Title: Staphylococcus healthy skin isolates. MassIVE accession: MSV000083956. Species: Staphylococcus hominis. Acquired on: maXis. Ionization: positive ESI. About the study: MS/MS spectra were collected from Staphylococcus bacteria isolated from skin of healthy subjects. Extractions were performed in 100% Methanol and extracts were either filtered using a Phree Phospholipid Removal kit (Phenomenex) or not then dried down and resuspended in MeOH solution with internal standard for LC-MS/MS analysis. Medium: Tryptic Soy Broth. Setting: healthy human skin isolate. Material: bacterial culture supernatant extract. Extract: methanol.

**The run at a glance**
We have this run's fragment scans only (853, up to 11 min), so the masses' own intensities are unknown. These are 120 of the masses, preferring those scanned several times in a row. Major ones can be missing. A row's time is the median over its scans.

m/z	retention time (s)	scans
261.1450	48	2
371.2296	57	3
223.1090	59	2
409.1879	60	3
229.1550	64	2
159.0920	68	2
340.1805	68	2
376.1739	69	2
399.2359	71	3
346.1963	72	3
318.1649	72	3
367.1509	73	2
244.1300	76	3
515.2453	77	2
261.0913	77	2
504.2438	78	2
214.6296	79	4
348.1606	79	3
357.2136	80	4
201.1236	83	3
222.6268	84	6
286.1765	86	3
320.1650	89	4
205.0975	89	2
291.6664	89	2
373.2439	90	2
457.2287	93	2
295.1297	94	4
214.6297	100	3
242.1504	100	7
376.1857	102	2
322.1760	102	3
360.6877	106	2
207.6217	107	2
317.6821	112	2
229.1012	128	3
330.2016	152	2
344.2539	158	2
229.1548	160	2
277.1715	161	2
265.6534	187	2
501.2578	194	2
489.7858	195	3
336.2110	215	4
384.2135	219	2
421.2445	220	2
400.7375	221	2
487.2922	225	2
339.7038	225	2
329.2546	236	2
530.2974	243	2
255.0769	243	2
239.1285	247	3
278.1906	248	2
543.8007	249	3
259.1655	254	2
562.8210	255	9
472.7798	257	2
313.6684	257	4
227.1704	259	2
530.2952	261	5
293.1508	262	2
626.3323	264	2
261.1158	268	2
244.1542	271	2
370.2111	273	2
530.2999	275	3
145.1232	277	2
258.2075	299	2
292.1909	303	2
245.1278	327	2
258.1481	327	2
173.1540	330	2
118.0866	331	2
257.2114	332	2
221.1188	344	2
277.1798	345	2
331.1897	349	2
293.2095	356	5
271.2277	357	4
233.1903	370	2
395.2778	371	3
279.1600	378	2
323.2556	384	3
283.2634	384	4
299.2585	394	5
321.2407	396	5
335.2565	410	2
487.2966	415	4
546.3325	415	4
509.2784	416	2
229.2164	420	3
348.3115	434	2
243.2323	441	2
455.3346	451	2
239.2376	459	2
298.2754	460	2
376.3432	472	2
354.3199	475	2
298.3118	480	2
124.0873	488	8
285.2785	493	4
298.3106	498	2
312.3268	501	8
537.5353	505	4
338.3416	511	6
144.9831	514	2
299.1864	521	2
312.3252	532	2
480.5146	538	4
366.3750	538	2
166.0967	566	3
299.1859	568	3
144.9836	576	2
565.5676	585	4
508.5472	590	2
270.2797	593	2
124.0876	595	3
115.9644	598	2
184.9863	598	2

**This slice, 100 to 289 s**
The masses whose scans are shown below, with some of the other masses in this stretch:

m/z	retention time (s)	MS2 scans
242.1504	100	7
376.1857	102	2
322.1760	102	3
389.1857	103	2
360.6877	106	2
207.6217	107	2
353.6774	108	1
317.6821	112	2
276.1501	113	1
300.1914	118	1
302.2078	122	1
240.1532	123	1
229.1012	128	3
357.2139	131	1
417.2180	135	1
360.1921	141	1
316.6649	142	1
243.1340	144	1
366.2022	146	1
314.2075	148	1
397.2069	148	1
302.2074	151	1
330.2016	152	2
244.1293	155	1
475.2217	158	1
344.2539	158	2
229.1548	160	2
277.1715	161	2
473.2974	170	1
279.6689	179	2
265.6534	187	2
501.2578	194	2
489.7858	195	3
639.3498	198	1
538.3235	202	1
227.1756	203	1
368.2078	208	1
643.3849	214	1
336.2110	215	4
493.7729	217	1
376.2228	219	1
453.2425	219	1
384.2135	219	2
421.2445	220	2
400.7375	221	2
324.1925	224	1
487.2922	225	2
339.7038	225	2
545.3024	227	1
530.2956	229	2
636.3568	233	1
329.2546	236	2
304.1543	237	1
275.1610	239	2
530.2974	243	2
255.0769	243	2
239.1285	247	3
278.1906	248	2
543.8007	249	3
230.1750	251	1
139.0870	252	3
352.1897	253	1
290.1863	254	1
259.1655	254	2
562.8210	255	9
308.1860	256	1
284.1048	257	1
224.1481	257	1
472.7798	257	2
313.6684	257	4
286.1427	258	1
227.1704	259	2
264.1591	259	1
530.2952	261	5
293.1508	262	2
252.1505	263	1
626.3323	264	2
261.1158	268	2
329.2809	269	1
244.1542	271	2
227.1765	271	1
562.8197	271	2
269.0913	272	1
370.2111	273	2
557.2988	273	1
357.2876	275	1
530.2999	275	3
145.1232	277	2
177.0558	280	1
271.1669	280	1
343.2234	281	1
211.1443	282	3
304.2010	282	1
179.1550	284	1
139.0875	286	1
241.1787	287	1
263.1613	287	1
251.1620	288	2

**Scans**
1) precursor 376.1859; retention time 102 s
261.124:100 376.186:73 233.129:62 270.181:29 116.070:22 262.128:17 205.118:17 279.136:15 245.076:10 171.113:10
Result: [M+H]+ of C19H25N3O5; a weak lead is Pro-Tyr-Pro, O=C(NC(Cc1ccc(O)cc1)C(=O)N1CCCC1C(=O)O)C1CCCN1 or something close to it.
Annotated peaks: 116.070: C5H10NO2+; 171.113: C8H15N2O2+; 205.118: C8H17N2O4+; 233.129: C13H17N2O2+; 261.124: C14H17N2O3+; 279.136: C14H19N2O4+ (loss of C5H7NO); 376.186: C19H26N3O5+ precursor

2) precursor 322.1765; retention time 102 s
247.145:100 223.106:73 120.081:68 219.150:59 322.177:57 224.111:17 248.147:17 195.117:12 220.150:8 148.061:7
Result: Likely Val-Phe-Gly, CC(C)C(N)C(=O)NC(Cc1ccccc1)C(=O)NCC(=O)O or a close isomer (C16H23N3O4, [M+H]+).
Annotated peaks: 120.081: C8H10N+; 148.061: C5H10NO4+; 195.117: C15H15+; 219.150: C13H19N2O+; 223.106: C11H15N2O3+ (loss of C5H9NO); 247.145: C14H19N2O2+ (loss of C2H5NO2); 322.177: C16H24N3O4+ precursor

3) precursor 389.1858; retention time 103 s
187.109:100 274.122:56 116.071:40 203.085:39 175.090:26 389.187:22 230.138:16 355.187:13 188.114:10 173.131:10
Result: Likely formula C16H28N4O5S ([M+H]+, ion C16H29N4O5S+).
Chance of each structure for C16H28N4O5S [M+H]+: CSCCC(NC(=O)C(C)N)C(=O)NC(C)C(=O)N1CCCC1C(=O)O (in silico), p=8%; CSCCC(N)C(=O)NC(C)C(=O)NC(C)C(=O)N1CCCC1C(=O)O (in silico), p=3%; not listed, p=89%
Annotated peaks: 116.071: C5H10NO2+; 173.131: C13H17+; 175.090: C7H15N2OS+; 187.109: C8H15N2O3+; 230.138: C11H20NO4+; 274.122: C11H20N3O3S+; 389.187: C16H29N4O5S+ precursor

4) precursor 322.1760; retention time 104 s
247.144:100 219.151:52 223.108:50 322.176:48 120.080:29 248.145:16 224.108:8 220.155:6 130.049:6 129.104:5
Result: Likely Val-Phe-Gly, CC(C)C(N)C(=O)NC(Cc1ccccc1)C(=O)NCC(=O)O or a close isomer (C16H23N3O4, [M+H]+).
Annotated peaks: 120.080: C8H10N+; 129.104: C6H13N2O+; 130.049: C5H8NO3+; 219.151: C13H19N2O+; 223.108: C11H15N2O3+ (loss of C5H9NO); 247.144: C14H19N2O2+ (loss of C2H5NO2); 322.176: C16H24N3O4+ precursor

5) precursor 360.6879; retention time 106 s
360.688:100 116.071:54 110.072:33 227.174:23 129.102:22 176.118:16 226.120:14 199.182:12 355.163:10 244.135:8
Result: Fragments with one fitting formula: 116.071 C5H10NO2+.

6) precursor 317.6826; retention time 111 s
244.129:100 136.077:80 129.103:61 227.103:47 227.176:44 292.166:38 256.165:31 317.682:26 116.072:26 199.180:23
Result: Fragments with one fitting formula: 116.072 C5H10NO2+.

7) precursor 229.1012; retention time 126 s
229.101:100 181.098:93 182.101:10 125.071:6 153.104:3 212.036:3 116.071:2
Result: [M+H]+ of C10H16N2O2S; a weak lead is cyclo(methionylpropyl), CSCCC1NC(=O)C2CCCN2C1=O or something close to it.
Annotated peaks: 125.071: C6H9N2O+; 181.098: C9H13N2O2+ (loss of CH4S); 229.101: C10H17N2O2S+ precursor

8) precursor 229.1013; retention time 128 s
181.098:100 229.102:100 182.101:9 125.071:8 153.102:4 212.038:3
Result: [M+H]+ of C10H16N2O2S; a weak lead is cyclo(methionylpropyl), CSCCC1NC(=O)C2CCCN2C1=O or something close to it.
Annotated peaks: 125.071: C6H9N2O+; 153.102: C8H13N2O+ (loss of C2H4OS); 181.098: C9H13N2O2+ (loss of CH4S); 229.102: C10H17N2O2S+ precursor

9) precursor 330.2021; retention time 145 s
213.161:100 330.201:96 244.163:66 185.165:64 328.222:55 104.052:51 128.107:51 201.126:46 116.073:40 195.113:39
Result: Tentative composition C15H28N3O5+. This scan alone may not settle the call.
Annotated peaks: 128.107: C7H14NO+; 185.165: C10H21N2O+; 195.113: C10H15N2O2+; 201.126: C14H17O+; 213.161: C11H21N2O2+; 244.163: C11H22N3O3+ (loss of C4H6O2); 330.201: C15H28N3O5+ precursor

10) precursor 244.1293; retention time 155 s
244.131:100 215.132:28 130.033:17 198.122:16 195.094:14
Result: Tentative composition C10H18N3O4+. This scan alone may not settle the call.

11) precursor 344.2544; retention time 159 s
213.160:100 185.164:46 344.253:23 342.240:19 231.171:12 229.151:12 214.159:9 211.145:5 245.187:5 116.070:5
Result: [M+H]+ of C17H33N3O4; a weak lead is Ile-Val-Leu, CCC(C)C(N)C(=O)NC(C(=O)NC(CC(C)C)C(=O)O)C(C)C or something close to it. Class: Polypeptides.
Annotated peaks: 116.070: C5H10NO2+; 185.164: C10H21N2O+; 213.160: C11H21N2O2+; 214.159: C15H20N+; 245.187: C12H25N2O3+ (loss of C5H9NO); 344.253: C17H34N3O4+ precursor

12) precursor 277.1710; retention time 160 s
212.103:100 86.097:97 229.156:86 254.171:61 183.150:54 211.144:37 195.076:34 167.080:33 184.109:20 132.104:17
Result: Fragments with one fitting formula: 86.097 C5H12N+. Often a marker: 86.097 (leucine or isoleucine immonium); isomers are possible.

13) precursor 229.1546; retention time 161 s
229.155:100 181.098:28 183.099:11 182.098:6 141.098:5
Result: Likely formula C11H20N2O3 ([M+H]+, ion C11H21N2O3+). Class: Carboxylic acids and derivatives. This scan alone may not settle the call.
Annotated peaks: 181.098: C9H13N2O2+; 229.155: C11H21N2O3+ precursor

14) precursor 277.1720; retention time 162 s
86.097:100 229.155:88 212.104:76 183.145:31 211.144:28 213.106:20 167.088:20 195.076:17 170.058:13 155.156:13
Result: Fragments with one fitting formula: 86.097 C5H12N+. Often a marker: 86.097 (leucine or isoleucine immonium); isomers are possible.

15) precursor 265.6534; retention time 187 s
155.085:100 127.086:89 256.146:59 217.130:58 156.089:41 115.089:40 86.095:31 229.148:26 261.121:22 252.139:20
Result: Unassigned.

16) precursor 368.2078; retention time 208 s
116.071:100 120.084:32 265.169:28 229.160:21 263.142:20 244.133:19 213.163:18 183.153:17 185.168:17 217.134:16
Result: Fragments with one fitting formula: 116.071 C5H10NO2+.

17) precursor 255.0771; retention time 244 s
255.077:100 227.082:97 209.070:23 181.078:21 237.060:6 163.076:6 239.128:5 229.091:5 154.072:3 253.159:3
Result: Likely formula C14H10N2O3 ([M+H]+, ion C14H11N2O3+).
Chance of each structure for C14H10N2O3 [M+H]+: 9H-Pyrido(3,4-b)indole-3-carboxylic acid, 1-acetyl-, CC(=O)c1nc(C(=O)O)cc2c1[nH]c1ccccc12, p=15%; O=C(O)c1cc2c([nH]c3ccccc32)c(C=CO)n1 (in silico), p=10%; not listed, p=75%
Annotated peaks: 181.078: C12H9N2+ (loss of C2H2O3); 209.070: C13H9N2O+ (loss of CH2O2); 227.082: C13H11N2O2+ (loss of CO); 255.077: C14H11N2O3+ precursor

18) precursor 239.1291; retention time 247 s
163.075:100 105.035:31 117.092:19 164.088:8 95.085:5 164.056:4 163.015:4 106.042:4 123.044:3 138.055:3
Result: Likely formula C13H18O4 ([M+H]+, ion C13H19O4+).
Annotated peaks: 95.085: C7H11+; 105.035: C7H5O+; 117.092: C6H13O2+; 163.075: C10H11O2+ (loss of C3H8O2)

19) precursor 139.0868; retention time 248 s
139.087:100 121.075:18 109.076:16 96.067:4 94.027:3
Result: Likely formula C7H10N2O ([M+H]+, ion C7H11N2O+).
Chance of each structure for C7H10N2O [M+H]+: 4,4a,5,8-tetrahydro-2H-pyrido[2,3-d][1,3]oxazine, C1=CNC2=NCOCC2C1, p=24%; 5-methyl-1-(oxiran-2-ylmethyl)pyrazole, Cc1ccnn1CC1CO1, p=8%; 3-(1H-imidazol-2-yl)but-3-en-1-ol, C=C(CCO)c1ncc[nH]1, p=5%; not listed, p=63%
Annotated peaks: 94.027: C5H4NO+ (loss of C2H7N); 109.076: C6H9N2+ (loss of CH2O); 121.075: C7H9N2+ (loss of H2O); 139.087: C7H11N2O+ precursor

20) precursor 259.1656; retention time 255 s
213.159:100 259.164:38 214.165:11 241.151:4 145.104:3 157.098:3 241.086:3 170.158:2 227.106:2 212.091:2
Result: Likely formula C12H22N2O4 ([M+H]+, ion C12H23N2O4+).
Chance of each structure for C12H22N2O4 [M+H]+: CC(C)CC(=NO)C(=O)NC(CC(C)C)C(=O)O, p=36%; not listed, p=64%
Annotated peaks: 213.159: C11H21N2O2+ (loss of CH2O2); 259.164: C12H23N2O4+ precursor

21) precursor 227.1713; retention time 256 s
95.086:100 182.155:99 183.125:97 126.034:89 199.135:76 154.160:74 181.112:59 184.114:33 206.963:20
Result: Fragments with one fitting formula: 154.160 C10H20N+.

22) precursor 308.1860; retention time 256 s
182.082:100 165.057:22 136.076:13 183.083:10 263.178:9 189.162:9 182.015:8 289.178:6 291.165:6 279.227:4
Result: [M+H]+ of C17H25NO4; best candidate, uncertain: Tyr-C8:0, CCCCCCCC(=O)NC(Cc1ccc(O)cc1)C(=O)O.
Chance of each structure for C17H25NO4 [M+H]+: Tyr-C8:0, CCCCCCCC(=O)NC(Cc1ccc(O)cc1)C(=O)O, p=55%; not listed, p=45%
Annotated peaks: 136.076: C8H10NO+; 182.082: C9H12NO3+; 189.162: C14H21+

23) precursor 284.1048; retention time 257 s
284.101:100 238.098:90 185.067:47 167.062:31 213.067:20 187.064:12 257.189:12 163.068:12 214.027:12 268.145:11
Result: Tentative composition C15H14N3O3+. This scan alone may not settle the call.

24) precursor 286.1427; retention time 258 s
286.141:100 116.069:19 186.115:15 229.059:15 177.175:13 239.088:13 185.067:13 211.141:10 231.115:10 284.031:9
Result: Ion formula C15H21NNaO3+; adduct and structure open. Another ion of the same compound would help confirm this.

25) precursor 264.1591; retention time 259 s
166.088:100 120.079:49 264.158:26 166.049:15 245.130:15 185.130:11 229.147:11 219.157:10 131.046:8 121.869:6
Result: [M+H]+ of C15H21NO3; a weak lead is Phe-C6:0, CCCCCC(=O)NC(Cc1ccccc1)C(=O)O or something close to it. Class: Carboxylic acids and derivatives.
Chance of each structure for C15H21NO3 [M+H]+: Phe-C6:0, CCCCCC(=O)NC(Cc1ccccc1)C(=O)O, p=46%; 2-(4-methylpentanoylamino)-3-phenylpropanoic acid, CC(C)CCC(=O)NC(Cc1ccccc1)C(=O)O, p=15%; not listed, p=39%
Annotated peaks: 120.079: C8H10N+; 166.049: C8H8NO3+ (loss of C7H14); 166.088: C9H12NO2+ (loss of C6H10O); 185.130: C14H17+ (loss of CH5NO3); 264.158: C15H22NO3+ precursor

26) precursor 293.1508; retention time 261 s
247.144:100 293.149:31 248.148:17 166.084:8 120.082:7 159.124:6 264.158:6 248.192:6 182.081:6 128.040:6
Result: Likely formula C15H20N2O4 ([M+H]+, ion C15H21N2O4+).
Annotated peaks: 120.082: C8H10N+; 182.081: C9H12NO3+; 247.144: C14H19N2O2+ (loss of CH2O2); 293.149: C15H21N2O4+ precursor

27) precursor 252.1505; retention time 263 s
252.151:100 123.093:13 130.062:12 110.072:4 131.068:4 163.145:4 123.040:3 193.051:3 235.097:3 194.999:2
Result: Ion formula C16H18N3+; adduct and structure open. This scan alone may not settle the call.

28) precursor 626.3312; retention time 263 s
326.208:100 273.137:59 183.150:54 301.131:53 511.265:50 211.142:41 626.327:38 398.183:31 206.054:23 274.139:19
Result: Likely formula C31H43N7O7 ([M+H]+, ion C31H44N7O7+).
Annotated peaks: 183.150: C10H19N2O+; 398.183: C20H24N5O4+; 626.327: C31H44N7O7+ precursor

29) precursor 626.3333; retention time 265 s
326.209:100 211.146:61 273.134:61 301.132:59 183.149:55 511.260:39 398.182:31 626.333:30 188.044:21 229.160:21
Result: Likely formula C31H43N7O7 ([M+H]+, ion C31H44N7O7+).
Annotated peaks: 183.149: C10H19N2O+; 229.160: C16H21O+; 626.333: C31H44N7O7+ precursor

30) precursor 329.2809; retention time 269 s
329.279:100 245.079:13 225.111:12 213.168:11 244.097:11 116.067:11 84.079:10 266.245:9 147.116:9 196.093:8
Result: Tentative composition C18H37N2O3+. This scan alone may not settle the call.

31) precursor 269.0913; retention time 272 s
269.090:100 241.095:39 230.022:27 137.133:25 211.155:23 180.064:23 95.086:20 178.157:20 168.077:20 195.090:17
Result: Tentative composition C15H13N2O3+. This scan alone may not settle the call.

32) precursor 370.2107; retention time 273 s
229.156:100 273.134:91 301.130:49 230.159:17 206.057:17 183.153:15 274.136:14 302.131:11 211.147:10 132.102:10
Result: Formula candidates: C21H28N3O3+, score 0.17.

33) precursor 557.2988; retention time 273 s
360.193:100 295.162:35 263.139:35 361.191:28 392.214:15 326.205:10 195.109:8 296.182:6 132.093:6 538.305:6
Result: Tentative composition C29H41N4O7+. This scan alone may not settle the call.
Annotated peaks: 195.109: C5H15N4O4+; 263.139: C14H19N2O3+; 326.205: C16H28N3O4+

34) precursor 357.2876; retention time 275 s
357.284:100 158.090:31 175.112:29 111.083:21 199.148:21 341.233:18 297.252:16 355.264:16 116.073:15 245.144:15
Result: Tentative composition C18H37N4O3+. This scan alone may not settle the call.

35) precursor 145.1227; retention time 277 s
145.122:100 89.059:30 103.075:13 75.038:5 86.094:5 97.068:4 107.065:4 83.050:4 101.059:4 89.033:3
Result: Likely formula C8H16O2 ([M+H]+, ion C8H17O2+). This scan alone may not settle the call.
Chance of each structure for C8H16O2 [M+H]+: octanoate, CCCCCCCC(=O)O, p=21%; 6-Methylheptanoic acid, CC(C)CCCCC(=O)O, p=5%; Methyl heptanoate, CCCCCCC(=O)OC, p=4%; not listed, p=70%
Annotated peaks: 83.050: C5H7O+; 101.059: C5H9O2+ (loss of C3H8); 103.075: C5H11O2+ (loss of C3H6); 145.122: C8H17O2+ precursor

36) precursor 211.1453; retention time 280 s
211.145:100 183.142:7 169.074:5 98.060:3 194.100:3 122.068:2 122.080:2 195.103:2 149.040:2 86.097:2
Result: Tentative composition C11H19N2O2+. This scan alone may not settle the call.

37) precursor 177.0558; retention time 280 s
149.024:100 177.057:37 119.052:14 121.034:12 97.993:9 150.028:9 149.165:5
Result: Ion formula C10H9O3+; adduct and structure open. This scan alone may not settle the call.
Chance of each structure for C10H10O4 [M+H-H2O]+: Monoethyl phthalate, CCOC(=O)c1ccccc1C(=O)O, p=32%; not listed, p=68%
Annotated peaks: 149.024: C8H5O3+ (loss of C2H4)

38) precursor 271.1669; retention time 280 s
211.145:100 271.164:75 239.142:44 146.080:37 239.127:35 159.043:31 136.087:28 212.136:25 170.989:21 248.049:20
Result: Losses from the precursor: CH4O to 239.142, C2H4O2 to 211.145. Fragments with one fitting formula: 146.080 C6H12NO3+.

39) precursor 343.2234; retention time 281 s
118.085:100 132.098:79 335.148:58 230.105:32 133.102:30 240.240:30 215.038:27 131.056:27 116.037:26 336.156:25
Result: Fragments with one fitting formula: 118.085 C5H12NO2+.

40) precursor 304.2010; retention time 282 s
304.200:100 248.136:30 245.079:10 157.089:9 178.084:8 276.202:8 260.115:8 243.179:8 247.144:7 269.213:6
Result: Ion formula C17H26N3O2+; adduct and structure open. This scan alone may not settle the call.

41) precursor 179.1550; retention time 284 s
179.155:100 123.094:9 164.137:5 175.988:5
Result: Ion formula C11H19N2+; adduct and structure open. This scan alone may not settle the call.

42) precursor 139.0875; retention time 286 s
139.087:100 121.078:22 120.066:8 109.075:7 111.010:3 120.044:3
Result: Ion formula C7H11N2O+; adduct and structure open. This scan alone may not settle the call.

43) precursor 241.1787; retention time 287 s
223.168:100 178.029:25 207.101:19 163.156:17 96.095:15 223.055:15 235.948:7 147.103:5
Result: Formula candidates: C14H25O3+, score 0.92. Top candidate: [M+H]+ of C14H24O3. If C14H25O3+: fragment formulas: 223.168 C14H23O2+, 147.103 C7H15O3+. Losses from the precursor: H2O to 223.168.

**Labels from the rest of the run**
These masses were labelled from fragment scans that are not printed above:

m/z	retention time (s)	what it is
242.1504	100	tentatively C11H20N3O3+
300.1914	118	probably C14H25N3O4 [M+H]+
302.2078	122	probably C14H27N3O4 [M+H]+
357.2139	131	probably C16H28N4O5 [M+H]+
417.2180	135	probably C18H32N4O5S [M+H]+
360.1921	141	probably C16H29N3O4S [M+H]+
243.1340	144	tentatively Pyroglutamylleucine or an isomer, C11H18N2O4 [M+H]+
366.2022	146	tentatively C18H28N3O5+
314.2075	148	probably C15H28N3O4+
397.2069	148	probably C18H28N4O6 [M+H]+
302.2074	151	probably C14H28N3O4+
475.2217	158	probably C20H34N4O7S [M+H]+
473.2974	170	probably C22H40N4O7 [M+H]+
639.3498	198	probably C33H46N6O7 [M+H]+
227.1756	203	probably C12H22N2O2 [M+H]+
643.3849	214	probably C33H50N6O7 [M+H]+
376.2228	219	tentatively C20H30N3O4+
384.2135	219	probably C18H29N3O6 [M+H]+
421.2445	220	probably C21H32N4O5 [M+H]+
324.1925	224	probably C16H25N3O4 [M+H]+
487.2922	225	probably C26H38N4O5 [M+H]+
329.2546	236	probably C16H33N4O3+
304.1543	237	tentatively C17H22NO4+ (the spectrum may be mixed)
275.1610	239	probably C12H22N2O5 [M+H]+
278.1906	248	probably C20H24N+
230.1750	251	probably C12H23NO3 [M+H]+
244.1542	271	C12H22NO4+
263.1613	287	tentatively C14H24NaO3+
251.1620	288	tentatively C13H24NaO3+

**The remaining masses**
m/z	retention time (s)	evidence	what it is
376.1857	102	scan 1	tentatively Pro-Tyr-Pro or an isomer, C19H25N3O5 [M+H]+
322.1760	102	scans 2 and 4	likely Val-Phe-Gly or an isomer, C16H23N3O4 [M+H]+
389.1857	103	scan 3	probably C16H28N4O5S [M+H]+
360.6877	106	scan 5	not assigned
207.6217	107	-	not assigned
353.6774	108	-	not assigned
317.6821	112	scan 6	not assigned
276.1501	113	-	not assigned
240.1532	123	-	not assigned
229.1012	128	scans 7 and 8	tentatively cyclo(methionylpropyl) or an isomer, C10H16N2O2S [M+H]+
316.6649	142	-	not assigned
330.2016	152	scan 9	tentatively C15H28N3O5+
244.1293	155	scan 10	tentatively C10H18N3O4+
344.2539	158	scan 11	tentatively Ile-Val-Leu or an isomer, C17H33N3O4 [M+H]+
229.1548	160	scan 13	probably C11H20N2O3 [M+H]+
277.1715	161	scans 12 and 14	not assigned
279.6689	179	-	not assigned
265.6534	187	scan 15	not assigned
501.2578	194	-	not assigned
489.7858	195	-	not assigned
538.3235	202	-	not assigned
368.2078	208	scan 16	not assigned
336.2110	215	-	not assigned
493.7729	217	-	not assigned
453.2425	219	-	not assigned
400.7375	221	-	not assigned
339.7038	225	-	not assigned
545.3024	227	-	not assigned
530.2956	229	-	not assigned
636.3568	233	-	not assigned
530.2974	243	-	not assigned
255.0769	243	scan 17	probably C14H10N2O3 [M+H]+
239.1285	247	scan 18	probably C13H18O4 [M+H]+
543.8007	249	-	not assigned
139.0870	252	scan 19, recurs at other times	probably C7H10N2O [M+H]+ (perhaps background, or a peak's tail)
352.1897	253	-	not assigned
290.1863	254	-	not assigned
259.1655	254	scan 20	probably C12H22N2O4 [M+H]+
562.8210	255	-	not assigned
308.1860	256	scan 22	tentatively Tyr-C8:0, C17H25NO4 [M+H]+
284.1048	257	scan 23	tentatively C15H14N3O3+
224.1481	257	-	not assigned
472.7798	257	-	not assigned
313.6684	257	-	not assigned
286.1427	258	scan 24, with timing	probably [M+Na]+ of the molecule that gives 264.1591 (tentatively Phe-C6:0 or an isomer)
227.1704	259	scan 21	not assigned
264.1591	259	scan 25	tentatively Phe-C6:0 or an isomer, C15H21NO3 [M+H]+
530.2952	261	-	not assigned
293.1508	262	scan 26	probably C15H20N2O4 [M+H]+
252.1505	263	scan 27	probably C16H18N3+
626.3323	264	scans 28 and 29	probably C31H43N7O7 [M+H]+
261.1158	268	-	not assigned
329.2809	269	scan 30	tentatively C18H37N2O3+
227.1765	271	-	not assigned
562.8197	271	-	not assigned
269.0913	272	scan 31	tentatively C15H13N2O3+
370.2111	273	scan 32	not assigned
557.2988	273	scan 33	tentatively C29H41N4O7+
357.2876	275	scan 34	tentatively C18H37N4O3+
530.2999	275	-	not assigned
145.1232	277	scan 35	probably C8H16O2 [M+H]+
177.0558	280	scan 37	probably C10H9O3+
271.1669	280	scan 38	not assigned
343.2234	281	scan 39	not assigned
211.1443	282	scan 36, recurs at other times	tentatively C11H19N2O2+ (perhaps background, or a peak's tail)
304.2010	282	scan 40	probably C17H26N3O2+
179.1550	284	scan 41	probably C11H19N2+
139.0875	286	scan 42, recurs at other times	probably C7H11N2O+ (perhaps background, or a peak's tail)
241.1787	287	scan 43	not assigned

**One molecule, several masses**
- At 259 s, 2 masses probably come from one molecule, tentatively Phe-C6:0 or an isomer (C15H21NO3): 264.1591 [M+H]+ and 286.1427 [M+Na]+.